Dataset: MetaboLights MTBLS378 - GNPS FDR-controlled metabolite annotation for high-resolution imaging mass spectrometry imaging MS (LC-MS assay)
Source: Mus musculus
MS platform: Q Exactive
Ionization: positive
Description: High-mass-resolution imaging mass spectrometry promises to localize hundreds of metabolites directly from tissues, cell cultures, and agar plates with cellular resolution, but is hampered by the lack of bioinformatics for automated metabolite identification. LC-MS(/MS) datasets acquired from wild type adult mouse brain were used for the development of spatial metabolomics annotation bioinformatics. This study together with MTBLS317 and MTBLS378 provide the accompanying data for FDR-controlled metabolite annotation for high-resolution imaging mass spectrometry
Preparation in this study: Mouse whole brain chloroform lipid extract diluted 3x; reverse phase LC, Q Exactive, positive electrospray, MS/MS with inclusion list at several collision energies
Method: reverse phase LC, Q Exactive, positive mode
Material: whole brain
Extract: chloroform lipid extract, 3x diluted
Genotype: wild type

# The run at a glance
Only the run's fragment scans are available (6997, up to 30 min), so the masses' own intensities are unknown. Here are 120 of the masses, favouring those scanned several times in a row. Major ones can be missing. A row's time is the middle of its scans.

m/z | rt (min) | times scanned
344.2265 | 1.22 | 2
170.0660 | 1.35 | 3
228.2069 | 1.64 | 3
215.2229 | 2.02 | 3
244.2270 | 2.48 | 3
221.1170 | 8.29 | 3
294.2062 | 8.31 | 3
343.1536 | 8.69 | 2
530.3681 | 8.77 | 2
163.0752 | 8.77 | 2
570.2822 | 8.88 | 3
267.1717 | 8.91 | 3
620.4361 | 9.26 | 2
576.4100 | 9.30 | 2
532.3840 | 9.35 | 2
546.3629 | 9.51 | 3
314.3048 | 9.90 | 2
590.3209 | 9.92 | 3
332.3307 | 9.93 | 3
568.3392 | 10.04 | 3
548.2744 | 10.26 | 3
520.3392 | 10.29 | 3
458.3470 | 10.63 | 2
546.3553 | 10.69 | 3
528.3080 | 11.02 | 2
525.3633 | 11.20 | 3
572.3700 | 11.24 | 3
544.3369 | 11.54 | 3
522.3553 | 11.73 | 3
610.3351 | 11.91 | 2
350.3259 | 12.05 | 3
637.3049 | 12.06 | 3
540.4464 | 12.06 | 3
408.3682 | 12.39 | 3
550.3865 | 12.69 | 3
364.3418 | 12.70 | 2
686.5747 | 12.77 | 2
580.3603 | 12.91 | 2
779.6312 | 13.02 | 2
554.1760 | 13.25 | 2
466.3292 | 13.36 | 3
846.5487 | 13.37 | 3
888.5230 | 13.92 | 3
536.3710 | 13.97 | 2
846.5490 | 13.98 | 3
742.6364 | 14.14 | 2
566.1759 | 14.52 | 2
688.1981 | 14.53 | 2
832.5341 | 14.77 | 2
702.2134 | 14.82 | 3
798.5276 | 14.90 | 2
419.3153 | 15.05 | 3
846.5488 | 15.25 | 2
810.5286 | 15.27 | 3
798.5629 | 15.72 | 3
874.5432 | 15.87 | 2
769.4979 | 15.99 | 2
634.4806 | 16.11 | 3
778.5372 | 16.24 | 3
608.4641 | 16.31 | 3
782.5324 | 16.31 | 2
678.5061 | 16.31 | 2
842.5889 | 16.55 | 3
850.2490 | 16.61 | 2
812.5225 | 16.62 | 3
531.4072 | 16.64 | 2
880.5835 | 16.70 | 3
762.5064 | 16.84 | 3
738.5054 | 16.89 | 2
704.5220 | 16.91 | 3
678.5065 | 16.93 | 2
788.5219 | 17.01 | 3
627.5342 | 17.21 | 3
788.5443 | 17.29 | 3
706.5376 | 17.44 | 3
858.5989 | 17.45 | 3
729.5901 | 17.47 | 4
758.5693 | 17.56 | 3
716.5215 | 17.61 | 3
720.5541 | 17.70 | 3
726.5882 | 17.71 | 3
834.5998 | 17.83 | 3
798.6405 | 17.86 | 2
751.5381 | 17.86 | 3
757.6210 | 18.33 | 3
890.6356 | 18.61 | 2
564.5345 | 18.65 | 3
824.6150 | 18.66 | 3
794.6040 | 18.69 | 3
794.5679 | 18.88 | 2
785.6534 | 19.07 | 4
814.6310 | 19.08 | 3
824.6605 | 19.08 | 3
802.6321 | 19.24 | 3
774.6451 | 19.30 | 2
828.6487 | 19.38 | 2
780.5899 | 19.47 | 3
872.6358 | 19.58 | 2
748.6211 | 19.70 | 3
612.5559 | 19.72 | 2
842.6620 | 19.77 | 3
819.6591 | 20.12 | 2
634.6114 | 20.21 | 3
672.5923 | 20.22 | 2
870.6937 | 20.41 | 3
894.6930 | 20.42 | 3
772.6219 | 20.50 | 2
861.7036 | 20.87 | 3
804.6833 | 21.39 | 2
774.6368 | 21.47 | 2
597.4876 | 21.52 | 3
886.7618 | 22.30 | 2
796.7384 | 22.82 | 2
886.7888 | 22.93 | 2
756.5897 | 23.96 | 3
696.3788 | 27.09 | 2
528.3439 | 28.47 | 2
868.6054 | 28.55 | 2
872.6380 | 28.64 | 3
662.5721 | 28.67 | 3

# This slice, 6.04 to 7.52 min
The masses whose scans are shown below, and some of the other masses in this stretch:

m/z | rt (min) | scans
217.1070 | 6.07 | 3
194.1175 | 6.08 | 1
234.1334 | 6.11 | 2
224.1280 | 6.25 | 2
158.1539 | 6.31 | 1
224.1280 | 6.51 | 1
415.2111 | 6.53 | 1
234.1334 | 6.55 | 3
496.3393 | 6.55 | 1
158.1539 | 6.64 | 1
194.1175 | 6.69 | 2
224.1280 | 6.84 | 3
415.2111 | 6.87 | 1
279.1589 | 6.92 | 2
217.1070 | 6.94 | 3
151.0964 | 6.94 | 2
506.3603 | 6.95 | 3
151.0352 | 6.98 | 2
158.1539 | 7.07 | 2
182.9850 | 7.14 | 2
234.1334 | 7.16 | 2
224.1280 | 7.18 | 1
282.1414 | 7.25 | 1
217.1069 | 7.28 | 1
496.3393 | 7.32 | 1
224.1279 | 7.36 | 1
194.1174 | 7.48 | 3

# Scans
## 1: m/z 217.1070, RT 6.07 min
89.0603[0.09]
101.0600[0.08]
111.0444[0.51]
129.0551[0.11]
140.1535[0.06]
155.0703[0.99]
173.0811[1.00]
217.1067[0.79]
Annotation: Ion formula C10H17O5+; adduct and structure open. Estimated probability 0.99.
Fragment ions:
  89.0603 C4H9O2+
  101.0600 C5H9O2+
  111.0444 C6H7O2+
  129.0551 C6H9O3+ loss of C4H8O2
  155.0703 C8H11O3+ loss of C2H6O2
  173.0811 C8H13O4+ loss of C2H4O
  217.1067 precursor

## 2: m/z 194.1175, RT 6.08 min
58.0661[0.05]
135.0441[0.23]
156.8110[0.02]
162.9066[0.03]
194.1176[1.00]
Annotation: Likely formula C11H15NO2 ([M+H]+, ion C11H16NO2+). Estimated probability 0.90.
Fragment ions:
  58.0661 C3H8N+
  135.0441 C8H7O2+ loss of C3H9N
  194.1176 precursor
Structure candidates for C11H15NO2 [M+H]+, most likely first:
  1,3-Benzodioxolylbutanamine, CCC(N)Cc1ccc2c(c1)OCO2 (0.13)
  CNC(C)Cc1cccc(C(=O)O)c1 (in silico) (0.07)
  3-[[ethyl(methyl)amino]methyl]benzoic acid, CCN(C)Cc1cccc(C(=O)O)c1 (0.03)
  other (0.77)

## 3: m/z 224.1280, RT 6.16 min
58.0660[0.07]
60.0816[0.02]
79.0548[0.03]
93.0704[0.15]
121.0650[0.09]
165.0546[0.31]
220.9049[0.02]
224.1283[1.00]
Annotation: Ion formula C12H18NO3+; adduct and structure open. Estimated probability 1.00.
Fragment ions:
  58.0660 C3H8N+
  60.0816 C3H10N+
  79.0548 C6H7+
  93.0704 C7H9+
  121.0650 C8H9O+
  165.0546 C9H9O3+ loss of C3H9N
  224.1283 precursor

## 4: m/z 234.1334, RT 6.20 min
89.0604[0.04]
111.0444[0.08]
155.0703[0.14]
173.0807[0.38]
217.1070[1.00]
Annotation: Ion formula C10H20NO5+; adduct and structure open. Estimated probability 1.00.
Fragment ions:
  89.0604 C4H9O2+
  111.0444 C6H7O2+
  155.0703 C8H11O3+
  173.0807 C8H13O4+ loss of C2H7NO
  217.1070 C10H17O5+ loss of NH3

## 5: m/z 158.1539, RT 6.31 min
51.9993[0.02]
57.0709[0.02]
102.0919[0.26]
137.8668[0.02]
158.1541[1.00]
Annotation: Likely formula C9H19NO ([M+H]+, ion C9H20NO+). Estimated probability 0.91.
Fragment ions:
  57.0709 C4H9+
  102.0919 C5H12NO+ loss of C4H8
  158.1541 precursor

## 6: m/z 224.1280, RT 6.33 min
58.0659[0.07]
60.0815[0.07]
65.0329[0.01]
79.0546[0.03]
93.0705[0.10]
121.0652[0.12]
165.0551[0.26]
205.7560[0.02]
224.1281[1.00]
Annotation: Ion formula C12H18NO3+; adduct and structure open. Estimated probability 1.00.
Fragment ions:
  58.0659 C3H8N+
  60.0815 C3H10N+
  79.0546 C6H7+
  93.0705 C7H9+
  121.0652 C8H9O+
  165.0551 C9H9O3+ loss of C3H9N
  224.1281 precursor

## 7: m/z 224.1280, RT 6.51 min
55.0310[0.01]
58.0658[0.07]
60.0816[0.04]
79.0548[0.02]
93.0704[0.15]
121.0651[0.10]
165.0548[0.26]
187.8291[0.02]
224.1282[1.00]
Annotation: Ion formula C12H18NO3+; adduct and structure open. Estimated probability 1.00.
Fragment ions:
  58.0658 C3H8N+
  60.0816 C3H10N+
  79.0548 C6H7+
  93.0704 C7H9+
  121.0651 C8H9O+
  165.0548 C9H9O3+ loss of C3H9N
  224.1282 precursor

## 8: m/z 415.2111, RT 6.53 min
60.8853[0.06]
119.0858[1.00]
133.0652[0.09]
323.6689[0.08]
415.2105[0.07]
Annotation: Ion formula C24H31O6+; adduct and structure open. Estimated probability 0.92.
Fragment ions:
  119.0858 C9H11+
  133.0652 C9H9O+
  415.2105 precursor

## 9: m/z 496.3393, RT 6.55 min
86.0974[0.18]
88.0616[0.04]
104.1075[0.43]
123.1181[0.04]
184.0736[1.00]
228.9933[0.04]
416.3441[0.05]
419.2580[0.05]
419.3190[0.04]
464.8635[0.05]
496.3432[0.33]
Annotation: Fragments are those of a lysophosphatidylcholine. Mass fits LPC 16:0, C24H50NO7P, as [M+H]+.
Fragment ions:
  86.0974 C5H12N+
  104.1075 C5H14NO+
  123.1181 C9H15+
  419.2580 C21H40O6P+
  496.3432 precursor

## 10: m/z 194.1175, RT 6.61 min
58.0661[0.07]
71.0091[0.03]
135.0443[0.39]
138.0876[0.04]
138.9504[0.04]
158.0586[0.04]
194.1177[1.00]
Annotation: Likely formula C11H15NO2 ([M+H]+, ion C11H16NO2+). Estimated probability 0.95.
Fragment ions:
  58.0661 C3H8N+
  135.0443 C8H7O2+ loss of C3H9N
  194.1177 precursor
Structure candidates for C11H15NO2 [M+H]+, most likely first:
  1,3-Benzodioxolylbutanamine, CCC(N)Cc1ccc2c(c1)OCO2 (0.09)
  CNC(C)Cc1cccc(C(=O)O)c1 (in silico) (0.04)
  other (0.87)

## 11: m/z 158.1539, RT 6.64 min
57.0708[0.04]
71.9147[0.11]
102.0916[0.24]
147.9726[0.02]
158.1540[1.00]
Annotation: Likely formula C9H19NO ([M+H]+, ion C9H20NO+). Estimated probability 0.90.
Fragment ions:
  57.0708 C4H9+
  102.0916 C5H12NO+ loss of C4H8
  158.1540 precursor

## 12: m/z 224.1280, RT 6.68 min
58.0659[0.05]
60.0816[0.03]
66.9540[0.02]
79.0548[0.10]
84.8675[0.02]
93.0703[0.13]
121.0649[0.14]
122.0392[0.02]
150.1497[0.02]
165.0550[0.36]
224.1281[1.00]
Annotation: Ion formula C12H18NO3+; adduct and structure open. Estimated probability 1.00.
Fragment ions:
  58.0659 C3H8N+
  60.0816 C3H10N+
  79.0548 C6H7+
  93.0703 C7H9+
  121.0649 C8H9O+
  165.0550 C9H9O3+ loss of C3H9N
  224.1281 precursor

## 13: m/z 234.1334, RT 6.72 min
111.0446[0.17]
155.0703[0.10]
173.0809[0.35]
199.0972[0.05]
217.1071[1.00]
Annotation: Ion formula C10H20NO5+; adduct and structure open. Estimated probability 1.00.
Fragment ions:
  111.0446 C6H7O2+
  155.0703 C8H11O3+
  173.0809 C8H13O4+ loss of C2H7NO
  199.0972 C10H15O4+ loss of H2O + NH3
  217.1071 C10H17O5+ loss of NH3

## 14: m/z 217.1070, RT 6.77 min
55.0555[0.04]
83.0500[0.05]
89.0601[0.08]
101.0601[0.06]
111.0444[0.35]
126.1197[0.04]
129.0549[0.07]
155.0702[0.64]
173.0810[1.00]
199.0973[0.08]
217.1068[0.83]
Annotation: Ion formula C10H17O5+; adduct and structure open. Estimated probability 0.99.
Fragment ions:
  83.0500 C5H7O+
  89.0601 C4H9O2+
  101.0601 C5H9O2+
  111.0444 C6H7O2+
  129.0549 C6H9O3+ loss of C4H8O2
  155.0702 C8H11O3+ loss of C2H6O2
  173.0810 C8H13O4+ loss of C2H4O
  199.0973 C10H15O4+ loss of H2O
  217.1068 precursor

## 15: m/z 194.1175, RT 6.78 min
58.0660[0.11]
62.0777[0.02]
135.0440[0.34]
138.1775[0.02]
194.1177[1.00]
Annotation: Likely formula C11H15NO2 ([M+H]+, ion C11H16NO2+). Estimated probability 0.90.
Fragment ions:
  58.0660 C3H8N+
  135.0440 C8H7O2+ loss of C3H9N
  194.1177 precursor
Structure candidates for C11H15NO2 [M+H]+, most likely first:
  1,3-Benzodioxolylbutanamine, CCC(N)Cc1ccc2c(c1)OCO2 (0.26)
  3-[[ethyl(methyl)amino]methyl]benzoic acid, CCN(C)Cc1cccc(C(=O)O)c1 (0.05)
  other (0.69)

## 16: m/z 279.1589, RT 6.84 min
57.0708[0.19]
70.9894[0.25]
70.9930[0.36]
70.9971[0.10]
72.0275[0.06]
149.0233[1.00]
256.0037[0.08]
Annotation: Tentatively Dibutyl phthalate, CCCCOC(=O)c1ccccc1C(=O)OCCCC or a related isomer (C16H22O4, [M+H]+). Estimated probability 0.53.
Fragment ions:
  57.0708 C4H9+
  149.0233 C8H5O3+

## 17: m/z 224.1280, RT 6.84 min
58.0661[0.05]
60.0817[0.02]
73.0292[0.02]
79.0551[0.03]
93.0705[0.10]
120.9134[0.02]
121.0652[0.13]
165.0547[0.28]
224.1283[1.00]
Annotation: Ion formula C12H18NO3+; adduct and structure open. Estimated probability 1.00.
Fragment ions:
  58.0661 C3H8N+
  60.0817 C3H10N+
  73.0292 C3H5O2+
  79.0551 C6H7+
  93.0705 C7H9+
  121.0652 C8H9O+
  165.0547 C9H9O3+ loss of C3H9N
  224.1283 precursor

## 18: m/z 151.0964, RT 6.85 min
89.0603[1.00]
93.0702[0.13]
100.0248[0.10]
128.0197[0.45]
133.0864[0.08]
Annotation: Likely formula C6H14O4 ([M+H]+, ion C6H15O4+). Estimated probability 0.98.
Fragment ions:
  89.0603 C4H9O2+ loss of C2H6O2
  133.0864 C6H13O3+ loss of H2O
Structure candidates for C6H14O4 [M+H]+, most likely first:
  Triethylene glycol, OCCOCCOCCO (0.49)
  other (0.51)

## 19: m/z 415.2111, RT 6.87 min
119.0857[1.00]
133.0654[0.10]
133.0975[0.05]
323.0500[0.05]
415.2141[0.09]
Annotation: Ion formula C24H31O6+; adduct and structure open. Estimated probability 0.95.
Fragment ions:
  119.0857 C9H11+
  133.0654 C9H9O+
  415.2141 precursor
Structure candidates for C24H30O6 [M+H]+, most likely first:
  Dimethyldibenzylidene sorbitol, Cc1ccc(C2OC3COC(c4ccc(C)c(C)c4)OC3C(C(O)CO)O2)cc1C (0.40)
  CCc1ccc(C2OC3COC(c4ccc(CC)cc4)OC3C(C(O)CO)O2)cc1 (0.08)
  other (0.52)

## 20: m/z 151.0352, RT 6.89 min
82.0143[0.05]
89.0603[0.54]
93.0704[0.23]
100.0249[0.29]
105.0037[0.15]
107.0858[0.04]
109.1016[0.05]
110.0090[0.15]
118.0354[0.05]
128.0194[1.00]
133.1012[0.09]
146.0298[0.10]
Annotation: Reads as magnesium adduct ion (MgC5H7N2O2+). Estimated probability 0.60.

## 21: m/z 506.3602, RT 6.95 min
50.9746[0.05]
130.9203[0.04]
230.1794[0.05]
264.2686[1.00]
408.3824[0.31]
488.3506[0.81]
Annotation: Likely the lipid CerP 26:1;O2 (C26H52NO6P, [M+H]+). Estimated probability 0.79.
Fragment ions:
  264.2686 C18H34N+
  488.3506 C26H51NO5P+ loss of H2O

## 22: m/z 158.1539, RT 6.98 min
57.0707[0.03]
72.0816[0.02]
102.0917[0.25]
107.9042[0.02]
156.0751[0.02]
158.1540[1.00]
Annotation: Likely formula C9H19NO ([M+H]+, ion C9H20NO+). Estimated probability 0.91.
Fragment ions:
  57.0707 C4H9+
  72.0816 C4H10N+ loss of C5H10O
  102.0917 C5H12NO+ loss of C4H8
  158.1540 precursor

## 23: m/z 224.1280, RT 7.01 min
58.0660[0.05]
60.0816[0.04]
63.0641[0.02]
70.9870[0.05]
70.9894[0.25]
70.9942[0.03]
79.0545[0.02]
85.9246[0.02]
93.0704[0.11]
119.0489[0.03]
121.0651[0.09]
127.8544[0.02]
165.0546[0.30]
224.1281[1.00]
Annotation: Ion formula C12H18NO3+; adduct and structure open. Estimated probability 0.91.
Fragment ions:
  58.0660 C3H8N+
  60.0816 C3H10N+
  79.0545 C6H7+
  93.0704 C7H9+
  119.0489 C8H7O+
  121.0651 C8H9O+
  165.0546 C9H9O3+ loss of C3H9N
  224.1281 precursor

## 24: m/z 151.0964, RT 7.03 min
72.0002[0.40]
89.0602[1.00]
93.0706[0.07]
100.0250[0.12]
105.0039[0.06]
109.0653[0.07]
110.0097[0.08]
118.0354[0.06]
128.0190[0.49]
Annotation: Tentatively Triethylene glycol, OCCOCCOCCO or a related isomer (C6H14O4, [M+H]+).

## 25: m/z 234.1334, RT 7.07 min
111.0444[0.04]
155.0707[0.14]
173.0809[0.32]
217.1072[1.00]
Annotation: Ion formula C10H20NO5+; adduct and structure open. Estimated probability 1.00.
Fragment ions:
  111.0444 C6H7O2+
  155.0707 C8H11O3+
  173.0809 C8H13O4+ loss of C2H7NO
  217.1072 C10H17O5+ loss of NH3

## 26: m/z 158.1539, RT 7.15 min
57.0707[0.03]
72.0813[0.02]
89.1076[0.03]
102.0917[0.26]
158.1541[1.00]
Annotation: Likely formula C9H19NO ([M+H]+, ion C9H20NO+). Estimated probability 0.93.
Fragment ions:
  57.0707 C4H9+
  72.0813 C4H10N+ loss of C5H10O
  102.0917 C5H12NO+ loss of C4H8
  158.1541 precursor
Structure candidates for C9H19NO [M+H]+, most likely first:
  N-tert-butyl-2,2-dimethylpropanamide, CC(C)(C)NC(=O)C(C)(C)C (0.08)
  N,N-dibutylformamide, CCCCN(C=O)CCCC (0.05)
  other (0.87)

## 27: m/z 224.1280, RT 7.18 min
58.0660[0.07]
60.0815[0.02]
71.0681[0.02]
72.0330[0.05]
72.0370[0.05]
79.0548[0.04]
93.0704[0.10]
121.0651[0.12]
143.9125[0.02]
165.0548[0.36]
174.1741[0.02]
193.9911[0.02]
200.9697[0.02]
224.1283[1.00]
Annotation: Ion formula C12H18NO3+; adduct and structure open. Estimated probability 1.00.
Fragment ions:
  58.0660 C3H8N+
  60.0815 C3H10N+
  79.0548 C6H7+
  93.0704 C7H9+
  121.0651 C8H9O+
  165.0548 C9H9O3+ loss of C3H9N
  224.1283 precursor

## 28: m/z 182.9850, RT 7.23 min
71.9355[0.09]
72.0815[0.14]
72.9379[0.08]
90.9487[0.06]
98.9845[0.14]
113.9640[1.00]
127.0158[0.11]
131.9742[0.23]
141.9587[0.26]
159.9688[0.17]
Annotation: Reads as inorganic or metal-containing ion. Estimated probability 0.80.

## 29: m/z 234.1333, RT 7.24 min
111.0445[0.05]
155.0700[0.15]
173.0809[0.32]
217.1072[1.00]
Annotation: Ion formula C10H20NO5+; adduct and structure open. Estimated probability 1.00.
Fragment ions:
  111.0445 C6H7O2+
  155.0700 C8H11O3+
  173.0809 C8H13O4+ loss of C2H7NO
  217.1072 C10H17O5+ loss of NH3

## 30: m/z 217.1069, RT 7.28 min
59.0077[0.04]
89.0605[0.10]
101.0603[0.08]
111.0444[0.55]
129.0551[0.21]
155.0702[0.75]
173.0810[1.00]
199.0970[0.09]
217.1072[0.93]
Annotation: Ion formula C10H17O5+; adduct and structure open. This scan alone may not settle the call. Estimated probability 0.97.
Fragment ions:
  89.0605 C4H9O2+
  101.0603 C5H9O2+
  111.0444 C6H7O2+
  129.0551 C6H9O3+ loss of C4H8O2
  155.0702 C8H11O3+ loss of C2H6O2
  173.0810 C8H13O4+ loss of C2H4O
  199.0970 C10H15O4+ loss of H2O
  217.1072 precursor

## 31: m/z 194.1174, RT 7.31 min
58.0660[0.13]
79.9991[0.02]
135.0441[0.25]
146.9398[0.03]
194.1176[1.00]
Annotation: Likely formula C11H15NO2 ([M+H]+, ion C11H16NO2+). Estimated probability 0.90.
Fragment ions:
  58.0660 C3H8N+
  135.0441 C8H7O2+ loss of C3H9N
  194.1176 precursor
Structure candidates for C11H15NO2 [M+H]+, most likely first:
  1,3-Benzodioxolylbutanamine, CCC(N)Cc1ccc2c(c1)OCO2 (0.37)
  3-[[ethyl(methyl)amino]methyl]benzoic acid, CCN(C)Cc1cccc(C(=O)O)c1 (0.06)
  other (0.57)

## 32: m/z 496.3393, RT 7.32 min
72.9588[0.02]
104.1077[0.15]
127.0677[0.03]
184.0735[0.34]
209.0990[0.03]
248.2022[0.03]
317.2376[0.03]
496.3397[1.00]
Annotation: [M+H]+ of LPC 16:0, C24H50NO7P (rule-based lipid annotation).
Fragment ions:
  104.1077 C5H14NO+
  248.2022 C16H26NO+
  496.3397 precursor

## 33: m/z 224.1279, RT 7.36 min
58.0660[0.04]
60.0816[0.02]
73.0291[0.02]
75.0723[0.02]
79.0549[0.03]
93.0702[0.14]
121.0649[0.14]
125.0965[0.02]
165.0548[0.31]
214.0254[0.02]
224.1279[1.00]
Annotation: Ion formula C12H18NO3+; adduct and structure open. Estimated probability 1.00.
Fragment ions:
  58.0660 C3H8N+
  60.0816 C3H10N+
  73.0291 C3H5O2+
  79.0549 C6H7+
  93.0702 C7H9+
  121.0649 C8H9O+
  125.0965 C8H13O+ loss of C4H5NO2
  165.0548 C9H9O3+ loss of C3H9N
  224.1279 precursor

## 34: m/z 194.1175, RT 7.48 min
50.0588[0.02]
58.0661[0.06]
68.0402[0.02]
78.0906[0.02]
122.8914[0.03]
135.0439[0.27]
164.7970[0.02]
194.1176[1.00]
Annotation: Likely formula C11H15NO2 ([M+H]+, ion C11H16NO2+). Estimated probability 0.94.
Fragment ions:
  58.0661 C3H8N+
  135.0439 C8H7O2+ loss of C3H9N
  194.1176 precursor
Structure candidates for C11H15NO2 [M+H]+, most likely first:
  1,3-Benzodioxolylbutanamine, CCC(N)Cc1ccc2c(c1)OCO2 (0.11)
  CNC(C)Cc1cccc(C(=O)O)c1 (in silico) (0.05)
  other (0.84)

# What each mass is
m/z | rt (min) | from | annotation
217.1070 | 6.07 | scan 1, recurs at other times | C10H17O5+ (perhaps background, or a peak's tail)
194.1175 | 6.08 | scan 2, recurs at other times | probably C11H15NO2 [M+H]+ (perhaps background, or a peak's tail)
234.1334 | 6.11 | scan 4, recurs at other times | C10H20NO5+ (perhaps background, or a peak's tail)
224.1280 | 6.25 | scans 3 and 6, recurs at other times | C12H18NO3+ (perhaps background, or a peak's tail)
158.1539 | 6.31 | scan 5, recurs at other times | probably C9H19NO [M+H]+ (perhaps background, or a peak's tail)
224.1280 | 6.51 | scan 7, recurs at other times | C12H18NO3+ (perhaps background, or a peak's tail)
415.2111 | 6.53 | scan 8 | C24H31O6+
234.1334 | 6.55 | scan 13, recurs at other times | C10H20NO5+ (perhaps background, or a peak's tail)
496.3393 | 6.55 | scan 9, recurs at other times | LPC 16:0, C24H50NO7P [M+H]+ (perhaps background, or a peak's tail)
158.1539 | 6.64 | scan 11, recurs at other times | probably C9H19NO [M+H]+ (perhaps background, or a peak's tail)
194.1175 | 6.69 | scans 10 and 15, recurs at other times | probably C11H15NO2 [M+H]+ (perhaps background, or a peak's tail)
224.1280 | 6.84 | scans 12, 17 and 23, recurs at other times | C12H18NO3+ (perhaps background, or a peak's tail)
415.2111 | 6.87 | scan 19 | C24H31O6+
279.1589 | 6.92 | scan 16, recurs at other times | tentatively Dibutyl phthalate or an isomer, C16H22O4 [M+H]+, usually a lab contaminant (perhaps background, or a peak's tail)
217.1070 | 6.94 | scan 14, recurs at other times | C10H17O5+ (perhaps background, or a peak's tail)
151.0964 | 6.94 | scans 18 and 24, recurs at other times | tentatively Triethylene glycol or an isomer, C6H14O4 [M+H]+, usually a lab contaminant (perhaps background, or a peak's tail)
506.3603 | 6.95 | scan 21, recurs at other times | likely CerP 26:1;O2, C26H52NO6P [M+H]+, often an added standard (perhaps background, or a peak's tail)
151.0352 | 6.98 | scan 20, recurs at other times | probably a magnesium adduct ion (perhaps background, or a peak's tail)
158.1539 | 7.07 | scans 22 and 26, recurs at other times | probably C9H19NO [M+H]+ (perhaps background, or a peak's tail)
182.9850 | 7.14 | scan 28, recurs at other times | probably an inorganic or metal-containing ion (perhaps background, or a peak's tail)
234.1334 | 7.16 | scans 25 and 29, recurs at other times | C10H20NO5+ (perhaps background, or a peak's tail)
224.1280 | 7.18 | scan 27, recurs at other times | C12H18NO3+ (perhaps background, or a peak's tail)
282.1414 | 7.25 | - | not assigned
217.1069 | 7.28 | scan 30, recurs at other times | probably C10H17O5+ (perhaps background, or a peak's tail)
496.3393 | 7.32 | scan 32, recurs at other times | LPC 16:0, C24H50NO7P [M+H]+ (perhaps background, or a peak's tail)
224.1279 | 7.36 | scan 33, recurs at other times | C12H18NO3+ (perhaps background, or a peak's tail)
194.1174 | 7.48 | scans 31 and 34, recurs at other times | probably C11H15NO2 [M+H]+ (perhaps background, or a peak's tail)